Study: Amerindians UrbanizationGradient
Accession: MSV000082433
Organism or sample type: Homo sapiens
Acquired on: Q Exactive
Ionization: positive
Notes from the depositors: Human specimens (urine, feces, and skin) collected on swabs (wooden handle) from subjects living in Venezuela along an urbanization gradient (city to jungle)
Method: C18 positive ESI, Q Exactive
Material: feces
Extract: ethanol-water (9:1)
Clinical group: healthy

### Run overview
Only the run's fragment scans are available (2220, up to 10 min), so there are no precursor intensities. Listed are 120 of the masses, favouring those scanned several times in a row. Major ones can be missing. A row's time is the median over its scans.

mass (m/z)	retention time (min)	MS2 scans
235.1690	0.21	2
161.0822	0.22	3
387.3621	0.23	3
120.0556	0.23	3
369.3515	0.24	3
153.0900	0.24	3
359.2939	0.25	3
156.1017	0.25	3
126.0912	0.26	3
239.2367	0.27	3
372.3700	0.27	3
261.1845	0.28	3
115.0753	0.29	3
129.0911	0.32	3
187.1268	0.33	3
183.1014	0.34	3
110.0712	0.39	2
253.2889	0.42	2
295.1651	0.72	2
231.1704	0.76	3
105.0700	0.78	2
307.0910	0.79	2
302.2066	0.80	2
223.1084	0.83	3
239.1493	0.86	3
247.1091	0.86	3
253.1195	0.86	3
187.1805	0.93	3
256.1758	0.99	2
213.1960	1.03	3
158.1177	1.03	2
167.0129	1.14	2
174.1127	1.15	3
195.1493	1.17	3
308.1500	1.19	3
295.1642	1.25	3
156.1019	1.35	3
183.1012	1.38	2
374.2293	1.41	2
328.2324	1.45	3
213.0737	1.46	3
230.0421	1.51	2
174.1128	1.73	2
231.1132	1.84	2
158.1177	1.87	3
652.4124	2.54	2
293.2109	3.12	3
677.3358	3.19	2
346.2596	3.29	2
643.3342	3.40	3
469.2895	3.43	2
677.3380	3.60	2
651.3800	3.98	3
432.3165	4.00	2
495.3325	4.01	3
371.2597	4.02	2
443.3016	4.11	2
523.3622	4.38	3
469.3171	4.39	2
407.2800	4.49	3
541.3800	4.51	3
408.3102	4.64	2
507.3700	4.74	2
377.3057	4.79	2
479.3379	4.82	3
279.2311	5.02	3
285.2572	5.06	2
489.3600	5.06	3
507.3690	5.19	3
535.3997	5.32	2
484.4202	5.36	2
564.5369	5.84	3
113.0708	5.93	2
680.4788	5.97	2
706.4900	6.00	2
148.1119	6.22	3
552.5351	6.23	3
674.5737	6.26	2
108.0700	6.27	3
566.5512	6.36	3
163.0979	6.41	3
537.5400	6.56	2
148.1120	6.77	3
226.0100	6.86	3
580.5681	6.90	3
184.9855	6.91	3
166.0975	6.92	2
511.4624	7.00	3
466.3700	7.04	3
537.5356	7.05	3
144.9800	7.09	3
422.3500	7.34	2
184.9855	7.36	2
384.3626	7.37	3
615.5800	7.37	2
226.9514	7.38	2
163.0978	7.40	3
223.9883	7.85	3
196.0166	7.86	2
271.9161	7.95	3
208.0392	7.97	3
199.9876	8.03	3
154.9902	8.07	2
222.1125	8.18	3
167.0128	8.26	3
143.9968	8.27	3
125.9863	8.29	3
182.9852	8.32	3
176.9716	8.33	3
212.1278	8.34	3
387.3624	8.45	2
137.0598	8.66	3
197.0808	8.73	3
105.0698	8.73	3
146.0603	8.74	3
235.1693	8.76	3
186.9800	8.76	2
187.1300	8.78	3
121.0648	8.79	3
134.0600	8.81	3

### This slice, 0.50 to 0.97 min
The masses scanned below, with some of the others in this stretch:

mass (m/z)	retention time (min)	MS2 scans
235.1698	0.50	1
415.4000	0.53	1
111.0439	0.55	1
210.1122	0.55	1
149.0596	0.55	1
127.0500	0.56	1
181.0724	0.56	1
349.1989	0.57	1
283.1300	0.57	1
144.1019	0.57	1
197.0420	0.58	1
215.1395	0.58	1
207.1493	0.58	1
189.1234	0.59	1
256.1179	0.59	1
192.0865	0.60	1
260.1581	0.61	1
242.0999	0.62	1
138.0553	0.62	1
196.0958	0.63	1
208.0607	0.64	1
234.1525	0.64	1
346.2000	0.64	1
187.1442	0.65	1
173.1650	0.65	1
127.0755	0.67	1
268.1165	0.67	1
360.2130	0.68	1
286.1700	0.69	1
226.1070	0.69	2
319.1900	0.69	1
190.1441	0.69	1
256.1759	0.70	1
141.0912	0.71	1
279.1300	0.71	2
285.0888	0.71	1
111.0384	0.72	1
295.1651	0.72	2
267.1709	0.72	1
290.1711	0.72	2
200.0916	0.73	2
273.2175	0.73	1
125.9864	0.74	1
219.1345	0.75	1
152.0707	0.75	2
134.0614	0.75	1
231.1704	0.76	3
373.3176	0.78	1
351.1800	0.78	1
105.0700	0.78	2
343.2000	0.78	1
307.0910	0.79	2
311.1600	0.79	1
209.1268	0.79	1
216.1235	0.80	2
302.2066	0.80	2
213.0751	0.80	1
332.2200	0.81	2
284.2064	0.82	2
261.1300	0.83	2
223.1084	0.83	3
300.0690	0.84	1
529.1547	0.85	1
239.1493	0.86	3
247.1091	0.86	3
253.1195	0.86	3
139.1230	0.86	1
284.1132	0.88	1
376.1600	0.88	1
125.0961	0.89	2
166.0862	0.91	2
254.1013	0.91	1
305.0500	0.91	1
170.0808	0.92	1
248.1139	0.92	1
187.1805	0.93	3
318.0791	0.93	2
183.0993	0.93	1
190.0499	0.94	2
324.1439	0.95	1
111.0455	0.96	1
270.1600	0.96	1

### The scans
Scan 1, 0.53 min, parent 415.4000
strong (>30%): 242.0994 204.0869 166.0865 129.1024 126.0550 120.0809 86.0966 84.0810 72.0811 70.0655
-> Low-mass fragments fit 120.0809 C8H10N+, 86.0966 C5H12N+, 84.0810 C5H10N+, 72.0811 C4H10N+, 70.0655 C4H8N+.

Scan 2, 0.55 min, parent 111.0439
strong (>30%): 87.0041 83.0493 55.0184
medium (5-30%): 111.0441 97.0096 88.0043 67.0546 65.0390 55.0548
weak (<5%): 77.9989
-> Composition C6H7O2+; not identified further.
Assigned peaks:
55.0184: C3H3O+ loss of C3H4O
55.0548: C4H7+ loss of C2O2
65.0390: C5H5+ loss of CH2O2
67.0546: C5H7+ loss of CO2
83.0493: C5H7O+ loss of CO
111.0441: C6H7O2+ (precursor)

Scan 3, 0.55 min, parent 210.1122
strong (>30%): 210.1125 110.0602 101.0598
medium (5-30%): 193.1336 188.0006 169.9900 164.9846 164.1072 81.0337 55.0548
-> Composition C11H16NO3+; not identified further.
Ranked candidates for C11H15NO3 [M+H]+:
5-(4-methyl-2-oxo-1-pyridinyl)pentanoic acid, Cc1ccn(CCCCC(=O)O)c(=O)c1, p=6%
5-(3-methyl-2-oxo-1-pyridinyl)pentanoic acid, Cc1cccn(CCCCC(=O)O)c1=O, p=4%
something else, p=90%
Assigned peaks:
55.0548: C4H7+
81.0337: C5H5O+
101.0598: C5H9O2+
110.0602: C6H8NO+
164.1072: C10H14NO+ loss of CH2O2
210.1125: C11H16NO3+ (precursor)

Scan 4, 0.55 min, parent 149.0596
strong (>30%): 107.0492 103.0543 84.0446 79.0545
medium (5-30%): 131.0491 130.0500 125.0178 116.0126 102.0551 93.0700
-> Likely formula C9H8O2 ([M+H]+, ion C9H9O2+).
Assigned peaks:
79.0545: C6H7+ loss of C3H2O2
93.0700: C7H9+ loss of C2O2
103.0543: C8H7+ loss of CH2O2
107.0492: C7H7O+ loss of C2H2O
131.0491: C9H7O+ loss of H2O

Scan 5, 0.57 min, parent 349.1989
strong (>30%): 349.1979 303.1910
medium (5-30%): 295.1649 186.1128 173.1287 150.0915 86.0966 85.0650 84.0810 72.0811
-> Low-mass fragments fit 86.0966 C5H12N+, 84.0810 C5H10N+, 72.0811 C4H10N+. Candidate ion formulas, none certain: C15H29N2O7+, score 0.31.

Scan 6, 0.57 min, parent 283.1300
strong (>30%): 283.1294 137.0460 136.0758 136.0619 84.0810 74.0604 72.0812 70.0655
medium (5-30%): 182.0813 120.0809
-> Ion formula probably C13H19N2O5+.
Ranked candidates for C13H18N2O5 [M+H]+:
Thr-Tyr, CC(O)C(N)C(=O)NC(Cc1ccc(O)cc1)C(=O)O, p=14%
something else, p=86%
Assigned peaks:
70.0655: C4H8N+
72.0812: C4H10N+
74.0604: C3H8NO+
84.0810: C5H10N+
120.0809: C8H10N+
136.0758: C8H10NO+
182.0813: C9H12NO3+
283.1294: C13H19N2O5+ (precursor)

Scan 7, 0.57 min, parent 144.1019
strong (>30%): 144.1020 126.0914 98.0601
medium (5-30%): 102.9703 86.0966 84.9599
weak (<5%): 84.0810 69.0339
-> Composition C7H14NO2+; not identified further.
Assigned peaks:
69.0339: C4H5O+ loss of C3H9NO
84.0810: C5H10N+ loss of C2H4O2
86.0966: C5H12N+ loss of C2H2O2
98.0601: C5H8NO+ loss of C2H6O
126.0914: C7H12NO+ loss of H2O
144.1020: C7H14NO2+ (precursor)

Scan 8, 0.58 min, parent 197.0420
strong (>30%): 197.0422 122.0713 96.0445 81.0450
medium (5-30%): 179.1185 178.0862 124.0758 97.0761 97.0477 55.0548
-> Low-mass fragments fit 81.0450 C4H5N2+, 55.0548 C4H7+.

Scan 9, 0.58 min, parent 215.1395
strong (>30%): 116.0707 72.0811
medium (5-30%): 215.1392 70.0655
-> [M+H]+ of Valylproline (C10H18N2O3); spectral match. CC(C)C(N)C(=O)N1CCCC1C(=O)O. Class: Carboxylic acids and derivatives.
Assigned peaks:
70.0655: C4H8N+ pyrrolinium (proline/pyrrolidine immonium)
72.0811: C4H10N+ valine immonium
116.0707: C5H10NO2+ loss of C5H9NO
215.1392: C10H19N2O3+ (precursor)

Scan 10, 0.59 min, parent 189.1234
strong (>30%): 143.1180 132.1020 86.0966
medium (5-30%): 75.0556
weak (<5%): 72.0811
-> Likely formula C8H16N2O3 ([M+H]+, ion C8H17N2O3+). Likely class: Carboxylic acids and derivatives.
Ranked candidates for C8H16N2O3 [M+H]+:
Gly-Ile, CCC(C)C(NC(=O)CN)C(=O)O, p=15%
Gly-Leu, CC(C)CC(NC(=O)CN)C(=O)O, p=12%
something else, p=73%
Assigned peaks:
72.0811: C4H10N+
75.0556: C2H7N2O+
86.0966: C5H12N+
132.1020: C6H14NO2+ loss of C2H3NO
143.1180: C7H15N2O+ loss of CH2O2

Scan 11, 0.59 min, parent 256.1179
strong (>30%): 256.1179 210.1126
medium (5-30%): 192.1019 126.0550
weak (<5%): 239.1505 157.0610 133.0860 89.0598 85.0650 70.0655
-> Likely formula C12H17NO5 ([M+H]+, ion C12H18NO5+). Likely class: Carboxylic acids and derivatives.
Assigned peaks:
70.0655: C4H8N+
85.0650: C5H9O+
89.0598: C4H9O2+
126.0550: C6H8NO2+
133.0860: C6H13O3+
192.1019: C11H14NO2+ loss of CH2O2 + H2O
210.1126: C11H16NO3+ loss of CH2O2
256.1179: C12H18NO5+ (precursor)

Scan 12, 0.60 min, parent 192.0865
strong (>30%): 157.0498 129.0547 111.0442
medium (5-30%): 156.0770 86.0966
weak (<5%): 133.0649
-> Likely formula C7H10O5 ([M+NH4]+, ion C7H14NO5+).
Ranked candidates for C7H10O5 [M+NH4]+:
4-oxoheptanedioic acid, O=C(O)CCC(=O)CCC(=O)O, p=34%
2-Oxoheptanedioic acid, O=C(O)CCCCC(=O)C(=O)O, p=5%
something else, p=61%
Assigned peaks:
111.0442: C6H7O2+
129.0547: C6H9O3+ loss of CH5NO2
157.0498: C7H9O4+ loss of H2O + NH3

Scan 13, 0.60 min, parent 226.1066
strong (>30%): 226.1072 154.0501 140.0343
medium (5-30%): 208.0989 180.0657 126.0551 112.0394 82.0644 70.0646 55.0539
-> Likely formula C11H15NO4 ([M+H]+, ion C11H16NO4+).
Assigned peaks:
55.0539: C4H7+
70.0646: C4H8N+
82.0644: C5H8N+
112.0394: C5H6NO2+
126.0551: C6H8NO2+
140.0343: C6H6NO3+ loss of C5H10O
154.0501: C7H8NO3+ loss of C4H8O
180.0657: C9H10NO3+ loss of C2H6O
226.1072: C11H16NO4+ (precursor)

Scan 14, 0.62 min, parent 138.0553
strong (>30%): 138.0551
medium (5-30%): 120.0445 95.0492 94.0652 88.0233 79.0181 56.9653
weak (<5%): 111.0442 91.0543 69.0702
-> Composition C7H8NO2+; not identified further.
Assigned peaks:
79.0181: C5H3O+ loss of C2H5NO
94.0652: C6H8N+ loss of CO2
95.0492: C6H7O+ loss of HNCO
111.0442: C6H7O2+ loss of HCN
120.0445: C7H6NO+ loss of H2O
138.0551: C7H8NO2+ (precursor)

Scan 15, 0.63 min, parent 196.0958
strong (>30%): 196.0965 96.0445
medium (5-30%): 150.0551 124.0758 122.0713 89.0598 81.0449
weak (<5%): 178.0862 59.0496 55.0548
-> Composition C10H14NO3+; not identified further.
Assigned peaks:
55.0548: C4H7+
59.0496: C3H7O+
89.0598: C4H9O2+
96.0445: C5H6NO+
124.0758: C7H10NO+ loss of C3H4O2
150.0551: C8H8NO2+ loss of C2H6O
178.0862: C10H12NO2+ loss of H2O
196.0965: C10H14NO3+ (precursor)

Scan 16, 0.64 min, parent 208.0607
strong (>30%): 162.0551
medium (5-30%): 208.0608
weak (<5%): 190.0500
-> Likely formula C10H9NO4 ([M+H]+, ion C10H10NO4+).
Assigned peaks:
162.0551: C9H8NO2+ loss of CH2O2
190.0500: C10H8NO3+ loss of H2O
208.0608: C10H10NO4+ (precursor)

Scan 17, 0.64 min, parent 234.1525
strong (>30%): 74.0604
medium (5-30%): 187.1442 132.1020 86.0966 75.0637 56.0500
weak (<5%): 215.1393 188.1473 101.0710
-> Tentatively Ile-Thr, CCC(C)C(N)C(=O)NC(C(=O)O)C(C)O or a related isomer (C10H20N2O4, [M+H]+). Likely class: Carboxylic acids and derivatives. What was isolated is the M+1 isotope of that ion.

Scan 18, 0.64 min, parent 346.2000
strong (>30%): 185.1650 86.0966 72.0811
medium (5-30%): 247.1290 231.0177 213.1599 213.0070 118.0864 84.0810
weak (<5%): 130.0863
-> Likely formula C15H27N3O6 ([M+H]+, ion C15H28N3O6+). Likely class: Polypeptides.
Ranked candidates for C15H27N3O6 [M+H]+:
Val-Leu-Asp, CC(C)CC(NC(=O)C(N)C(C)C)C(=O)NC(CC(=O)O)C(=O)O, p=11%
Val-Ile-Asp, CCC(C)C(NC(=O)C(N)C(C)C)C(=O)NC(CC(=O)O)C(=O)O, p=5%
Leu-Val-Asp, CC(C)CC(N)C(=O)NC(C(=O)NC(CC(=O)O)C(=O)O)C(C)C, p=3%
something else, p=81%
Assigned peaks:
72.0811: C4H10N+
84.0810: C5H10N+
86.0966: C5H12N+
118.0864: C5H12NO2+
130.0863: C6H12NO2+
185.1650: C10H21N2O+
213.1599: C11H21N2O2+
247.1290: C10H19N2O5+ loss of C5H9NO

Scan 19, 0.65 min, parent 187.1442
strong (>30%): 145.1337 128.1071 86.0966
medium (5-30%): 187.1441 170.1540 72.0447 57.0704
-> Neutral formula C9H18N2O2 ([M+H]+); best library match N-(5-acetamidopentyl)acetamide, SMILES CC(=O)NCCCCCNC(C)=O. (Organic acids and derivatives / Carboxylic acids and derivatives).
Assigned peaks:
72.0447: C3H6NO+
86.0966: C5H12N+
128.1071: C7H14NO+ loss of C2H5NO
145.1337: C7H17N2O+ loss of C2H2O
187.1441: C9H19N2O2+ (precursor)

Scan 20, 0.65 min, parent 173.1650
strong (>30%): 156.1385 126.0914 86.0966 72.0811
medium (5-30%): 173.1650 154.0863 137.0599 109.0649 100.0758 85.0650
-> Likely formula C9H20N2O ([M+H]+, ion C9H21N2O+). Likely class: Carboximidic acids and derivatives.
Assigned peaks:
72.0811: C4H10N+
85.0650: C5H9O+ loss of C4H12N2
86.0966: C5H12N+ loss of C4H9NO
100.0758: C5H10NO+ loss of C4H11N
156.1385: C9H18NO+ loss of NH3
173.1650: C9H21N2O+ (precursor)

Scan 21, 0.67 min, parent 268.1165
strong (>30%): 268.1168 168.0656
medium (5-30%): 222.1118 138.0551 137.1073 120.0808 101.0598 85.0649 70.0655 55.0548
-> Ion formula probably C13H18NO5+.
Assigned peaks:
55.0548: C4H7+
70.0655: C4H8N+
85.0649: C5H9O+
101.0598: C5H9O2+
120.0808: C8H10N+
138.0551: C7H8NO2+
168.0656: C8H10NO3+
222.1118: C12H16NO3+ loss of CH2O2
268.1168: C13H18NO5+ (precursor)

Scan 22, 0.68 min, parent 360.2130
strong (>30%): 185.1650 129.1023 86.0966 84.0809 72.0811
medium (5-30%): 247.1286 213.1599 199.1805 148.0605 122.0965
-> Likely formula C16H29N3O6 ([M+H]+, ion C16H30N3O6+). Likely class: Polypeptides.
Ranked candidates for C16H29N3O6 [M+H]+:
Val-Ile-Glu, CCC(C)C(NC(=O)C(N)C(C)C)C(=O)NC(CCC(=O)O)C(=O)O, p=6%
Leu-Val-Glu, CC(C)CC(N)C(=O)NC(C(=O)NC(CCC(=O)O)C(=O)O)C(C)C, p=4%
Ile-Val-Glu, CCC(C)C(N)C(=O)NC(C(=O)NC(CCC(=O)O)C(=O)O)C(C)C, p=4%
something else, p=86%
Assigned peaks:
72.0811: C4H10N+
84.0809: C5H10N+
86.0966: C5H12N+
122.0965: C8H12N+
129.1023: C6H13N2O+
148.0605: C5H10NO4+
185.1650: C10H21N2O+
199.1805: C11H23N2O+
213.1599: C11H21N2O2+
247.1286: C10H19N2O5+

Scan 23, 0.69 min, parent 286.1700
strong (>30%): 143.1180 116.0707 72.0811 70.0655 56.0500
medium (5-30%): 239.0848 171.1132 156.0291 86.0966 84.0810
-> Low-mass fragments fit 86.0966 C5H12N+, 84.0810 C5H10N+, 72.0811 C4H10N+, 70.0655 C4H8N+, 56.0500 C3H6N+.

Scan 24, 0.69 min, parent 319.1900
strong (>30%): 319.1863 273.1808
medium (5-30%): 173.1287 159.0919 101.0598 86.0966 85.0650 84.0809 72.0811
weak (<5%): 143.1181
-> Low-mass fragments fit 159.0919 C10H11N2+, 86.0966 C5H12N+, 84.0809 C5H10N+, 72.0811 C4H10N+.

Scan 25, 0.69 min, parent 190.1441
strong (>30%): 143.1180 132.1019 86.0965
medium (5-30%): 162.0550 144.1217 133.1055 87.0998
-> Likely formula C9H19NO3 ([M+H]+, ion C9H20NO3+). Likely class: Carboxylic acids and derivatives.
Ranked candidates for C9H19NO3 [M+H]+:
CC(C)CC(NC(C)CO)C(=O)O, p=18%
CCC(O)NC(CC(C)C)C(=O)O (in silico), p=3%
something else, p=79%
Assigned peaks:
86.0965: C5H12N+
132.1019: C6H14NO2+ loss of C3H6O

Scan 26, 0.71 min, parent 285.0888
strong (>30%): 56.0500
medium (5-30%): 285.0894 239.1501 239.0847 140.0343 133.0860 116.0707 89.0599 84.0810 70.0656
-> Likely formula C12H16N2O4S ([M+H]+, ion C12H17N2O4S+). Likely class: Carboxylic acids and derivatives.
Ranked candidates for C12H16N2O4S [M+H]+:
CC(=O)Nc1ccc(O)c(SCCC(N)C(=O)O)c1 (in silico), p=22%
something else, p=78%
Assigned peaks:
56.0500: C3H6N+
70.0656: C4H8N+
84.0810: C5H10N+
89.0599: C4H9O2+
116.0707: C5H10NO2+
133.0860: C6H13O3+
140.0343: C6H6NO3+
239.0847: C11H15N2O2S+ loss of CH2O2
285.0894: C12H17N2O4S+ (precursor)

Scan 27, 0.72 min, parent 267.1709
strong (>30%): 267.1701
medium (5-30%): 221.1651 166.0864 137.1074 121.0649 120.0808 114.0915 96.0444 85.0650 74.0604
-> Likely formula C14H22N2O3 ([M+H]+, ion C14H23N2O3+).
Assigned peaks:
74.0604: C3H8NO+
85.0650: C5H9O+
96.0444: C5H6NO+
114.0915: C6H12NO+
120.0808: C8H10N+
121.0649: C8H9O+
137.1074: C8H13N2+
166.0864: C9H12NO2+
221.1651: C13H21N2O+ loss of CH2O2
267.1701: C14H23N2O3+ (precursor)

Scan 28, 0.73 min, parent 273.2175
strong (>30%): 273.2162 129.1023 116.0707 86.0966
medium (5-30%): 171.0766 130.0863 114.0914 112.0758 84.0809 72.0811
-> Low-mass fragments fit 116.0707 C5H10NO2+, 86.0966 C5H12N+, 84.0809 C5H10N+, 72.0811 C4H10N+. Candidate ion formulas, none certain: C14H29N2O3+, score 0.26.

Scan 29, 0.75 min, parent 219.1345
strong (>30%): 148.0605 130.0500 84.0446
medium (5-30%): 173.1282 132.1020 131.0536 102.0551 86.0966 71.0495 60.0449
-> Likely formula C9H18N2O4 ([M+H]+, ion C9H19N2O4+). Likely class: Carboxylic acids and derivatives.
Assigned peaks:
60.0449: C2H6NO+
71.0495: C4H7O+
84.0446: C4H6NO+
86.0966: C5H12N+
102.0551: C4H8NO2+
130.0500: C5H8NO3+ loss of C4H11NO
132.1020: C6H14NO2+ loss of C3H5NO2
148.0605: C5H10NO4+ loss of C4H9N
173.1282: C8H17N2O2+ loss of CH2O2

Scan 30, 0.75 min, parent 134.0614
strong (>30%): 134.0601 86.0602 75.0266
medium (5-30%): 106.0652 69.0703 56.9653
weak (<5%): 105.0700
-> Low-mass fragments fit 106.0652 C7H8N+, 69.0703 C5H9+.

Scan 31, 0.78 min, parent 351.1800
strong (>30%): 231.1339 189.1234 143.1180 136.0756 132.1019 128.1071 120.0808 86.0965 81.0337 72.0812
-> Low-mass fragments fit 120.0808 C8H10N+, 86.0965 C5H12N+, 72.0812 C4H10N+.

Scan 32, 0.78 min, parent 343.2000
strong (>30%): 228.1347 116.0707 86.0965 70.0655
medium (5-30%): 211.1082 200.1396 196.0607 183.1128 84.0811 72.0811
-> Tentatively Leu-Asn-Pro, CC(C)CC(N)C(=O)NC(CC(N)=O)C(=O)N1CCCC1C(=O)O or a related isomer (C15H26N4O5, [M+H]+).
Ranked candidates for C15H26N4O5 [M+H]+:
Leu-Asn-Pro, CC(C)CC(N)C(=O)NC(CC(N)=O)C(=O)N1CCCC1C(=O)O, p=12%
Ile-Asn-Pro, CCC(C)C(N)C(=O)NC(CC(N)=O)C(=O)N1CCCC1C(=O)O, p=6%
something else, p=82%
Assigned peaks:
70.0655: C4H8N+
72.0811: C4H10N+
84.0811: C5H10N+
86.0965: C5H12N+
116.0707: C5H10NO2+
183.1128: C9H15N2O2+
196.0607: C9H10NO4+
200.1396: C9H18N3O2+
211.1082: C10H15N2O3+
228.1347: C10H18N3O3+

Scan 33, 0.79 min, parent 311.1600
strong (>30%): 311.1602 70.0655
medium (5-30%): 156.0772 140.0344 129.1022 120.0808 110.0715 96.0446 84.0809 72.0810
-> Ion formula probably C15H23N2O5+.
Assigned peaks:
70.0655: C4H8N+
72.0810: C4H10N+
84.0809: C5H10N+
96.0446: C5H6NO+
120.0808: C8H10N+
129.1022: C6H13N2O+
140.0344: C6H6NO3+
311.1602: C15H23N2O5+ (precursor)

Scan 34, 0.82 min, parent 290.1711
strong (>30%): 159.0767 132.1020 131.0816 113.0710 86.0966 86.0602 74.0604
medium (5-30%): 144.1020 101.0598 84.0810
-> Likely formula C12H23N3O5 ([M+H]+, ion C12H24N3O5+). Likely class: Carboxylic acids and derivatives.
Ranked candidates for C12H23N3O5 [M+H]+:
Gly-Thr-Leu, CC(C)CC(NC(=O)C(NC(=O)CN)C(C)O)C(=O)O, p=14%
Gly-Thr-Ile, CCC(C)C(NC(=O)C(NC(=O)CN)C(C)O)C(=O)O, p=3%
something else, p=83%
Assigned peaks:
74.0604: C3H8NO+
84.0810: C5H10N+
86.0602: C4H8NO+
86.0966: C5H12N+
101.0598: C5H9O2+
113.0710: C5H9N2O+
131.0816: C5H11N2O2+
132.1020: C6H14NO2+
144.1020: C7H14NO2+
159.0767: C6H11N2O3+

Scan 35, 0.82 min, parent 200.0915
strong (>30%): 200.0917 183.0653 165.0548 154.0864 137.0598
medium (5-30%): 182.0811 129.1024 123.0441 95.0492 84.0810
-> Ion formula probably C9H14NO4+. This scan alone may not settle the call.
Assigned peaks:
84.0810: C5H10N+
95.0492: C6H7O+
123.0441: C7H7O2+ loss of C2H7NO2
137.0598: C8H9O2+ loss of CH5NO2
154.0864: C8H12NO2+ loss of CH2O2
165.0548: C9H9O3+ loss of H2O + NH3
182.0811: C9H12NO3+ loss of H2O
183.0653: C9H11O4+ loss of NH3
200.0917: C9H14NO4+ (precursor)

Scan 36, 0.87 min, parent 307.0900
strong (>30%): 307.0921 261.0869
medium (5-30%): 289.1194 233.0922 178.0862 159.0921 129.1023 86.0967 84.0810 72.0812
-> Low-mass fragments fit 86.0967 C5H12N+, 84.0810 C5H10N+, 72.0812 C4H10N+.

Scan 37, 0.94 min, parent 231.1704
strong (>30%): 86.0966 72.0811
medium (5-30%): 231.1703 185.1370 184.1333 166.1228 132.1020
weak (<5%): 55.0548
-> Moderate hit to ValylIsoleucine, CCC(C)C(NC(=O)C(N)C(C)C)C(=O)O; C11H22N2O3 as [M+H]+. The formula is firmer than the structure. (Organic acids and derivatives > Carboxylic acids and derivatives).
Assigned peaks:
55.0548: C4H7+
72.0811: C4H10N+
86.0966: C5H12N+
132.1020: C6H14NO2+ loss of C5H9NO
231.1703: C11H23N2O3+ (precursor)

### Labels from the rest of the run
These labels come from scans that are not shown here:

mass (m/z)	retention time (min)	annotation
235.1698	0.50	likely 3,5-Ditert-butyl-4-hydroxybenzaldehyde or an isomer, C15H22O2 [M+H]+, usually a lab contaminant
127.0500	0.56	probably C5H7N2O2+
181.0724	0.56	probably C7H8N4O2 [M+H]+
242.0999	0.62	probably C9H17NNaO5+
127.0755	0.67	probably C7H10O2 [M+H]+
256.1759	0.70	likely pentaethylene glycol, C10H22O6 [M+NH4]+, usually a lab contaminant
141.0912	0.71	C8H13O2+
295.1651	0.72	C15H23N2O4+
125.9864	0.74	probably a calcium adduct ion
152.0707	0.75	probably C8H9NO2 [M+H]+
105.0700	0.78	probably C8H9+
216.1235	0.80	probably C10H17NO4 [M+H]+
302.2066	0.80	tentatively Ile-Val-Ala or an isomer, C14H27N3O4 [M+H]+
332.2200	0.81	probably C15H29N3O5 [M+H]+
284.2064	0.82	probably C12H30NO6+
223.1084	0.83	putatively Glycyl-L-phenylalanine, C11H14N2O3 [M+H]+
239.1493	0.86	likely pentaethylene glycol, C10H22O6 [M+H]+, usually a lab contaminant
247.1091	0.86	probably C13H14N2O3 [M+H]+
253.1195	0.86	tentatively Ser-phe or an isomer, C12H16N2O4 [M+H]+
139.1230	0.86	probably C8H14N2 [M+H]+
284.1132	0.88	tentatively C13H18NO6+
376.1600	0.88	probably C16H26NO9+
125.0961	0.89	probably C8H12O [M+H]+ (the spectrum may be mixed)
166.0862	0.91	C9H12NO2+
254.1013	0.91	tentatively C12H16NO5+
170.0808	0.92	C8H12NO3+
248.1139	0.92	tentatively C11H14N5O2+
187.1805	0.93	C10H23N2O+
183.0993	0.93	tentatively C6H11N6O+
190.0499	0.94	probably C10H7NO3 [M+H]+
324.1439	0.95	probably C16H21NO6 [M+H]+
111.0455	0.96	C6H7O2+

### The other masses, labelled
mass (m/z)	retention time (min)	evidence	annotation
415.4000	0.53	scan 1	unknown
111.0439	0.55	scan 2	C6H7O2+
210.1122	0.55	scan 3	C11H16NO3+
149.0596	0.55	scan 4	probably C9H8O2 [M+H]+
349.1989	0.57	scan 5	unknown
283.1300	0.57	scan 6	tentatively C13H19N2O5+
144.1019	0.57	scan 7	C7H14NO2+
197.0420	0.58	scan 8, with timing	probably [M+Na]+ of the molecule that gives 192.0865 (C7H10O5)
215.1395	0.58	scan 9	putatively Valylproline, C10H18N2O3 [M+H]+
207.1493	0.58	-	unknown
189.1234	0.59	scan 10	probably C8H16N2O3 [M+H]+
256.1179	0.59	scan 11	probably C12H17NO5 [M+H]+
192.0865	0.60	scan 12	probably C7H10O5 [M+NH4]+
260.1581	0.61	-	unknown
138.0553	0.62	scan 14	C7H8NO2+
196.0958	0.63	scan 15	C10H14NO3+
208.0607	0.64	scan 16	probably C10H9NO4 [M+H]+
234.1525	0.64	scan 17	perhaps an isotope peak of C10H21N2O4+
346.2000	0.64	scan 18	probably C15H27N3O6 [M+H]+
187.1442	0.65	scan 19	putatively N-(5-acetamidopentyl)acetamide, C9H18N2O2 [M+H]+
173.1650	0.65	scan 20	probably C9H20N2O [M+H]+
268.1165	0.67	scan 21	tentatively C13H18NO5+
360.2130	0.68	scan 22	probably C16H29N3O6 [M+H]+
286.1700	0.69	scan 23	unknown
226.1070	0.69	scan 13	probably C11H15NO4 [M+H]+
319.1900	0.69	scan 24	unknown
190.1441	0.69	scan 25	probably C9H19NO3 [M+H]+
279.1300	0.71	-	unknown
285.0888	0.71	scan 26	probably C12H16N2O4S [M+H]+
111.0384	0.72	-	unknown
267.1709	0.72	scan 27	probably C14H22N2O3 [M+H]+
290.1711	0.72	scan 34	probably C12H23N3O5 [M+H]+
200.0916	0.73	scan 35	tentatively C9H14NO4+
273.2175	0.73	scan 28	unknown
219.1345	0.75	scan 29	probably C9H18N2O4 [M+H]+
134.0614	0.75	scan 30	unknown
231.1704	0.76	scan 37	tentatively ValylIsoleucine or an isomer, C11H22N2O3 [M+H]+
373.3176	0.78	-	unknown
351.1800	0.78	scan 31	unknown
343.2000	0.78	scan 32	tentatively Leu-Asn-Pro or an isomer, C15H26N4O5 [M+H]+
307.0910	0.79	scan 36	unknown
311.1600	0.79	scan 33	tentatively C15H23N2O5+
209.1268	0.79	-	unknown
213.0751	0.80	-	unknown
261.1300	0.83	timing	probably [M+Na]+ of the molecule that gives 239.1493 (likely pentaethylene glycol), usually a lab contaminant
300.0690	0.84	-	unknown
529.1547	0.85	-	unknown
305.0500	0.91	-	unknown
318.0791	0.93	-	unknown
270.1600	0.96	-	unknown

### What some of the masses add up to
- At 0.60 min, 2 masses probably come from one molecule, C7H10O5: 192.0865 [M+NH4]+ and 197.0420 [M+Na]+.
- At 0.86 min, 2 masses probably come from one molecule, likely pentaethylene glycol (C10H22O6), usually a lab contaminant: 239.1493 [M+H]+ and 261.1300 [M+Na]+.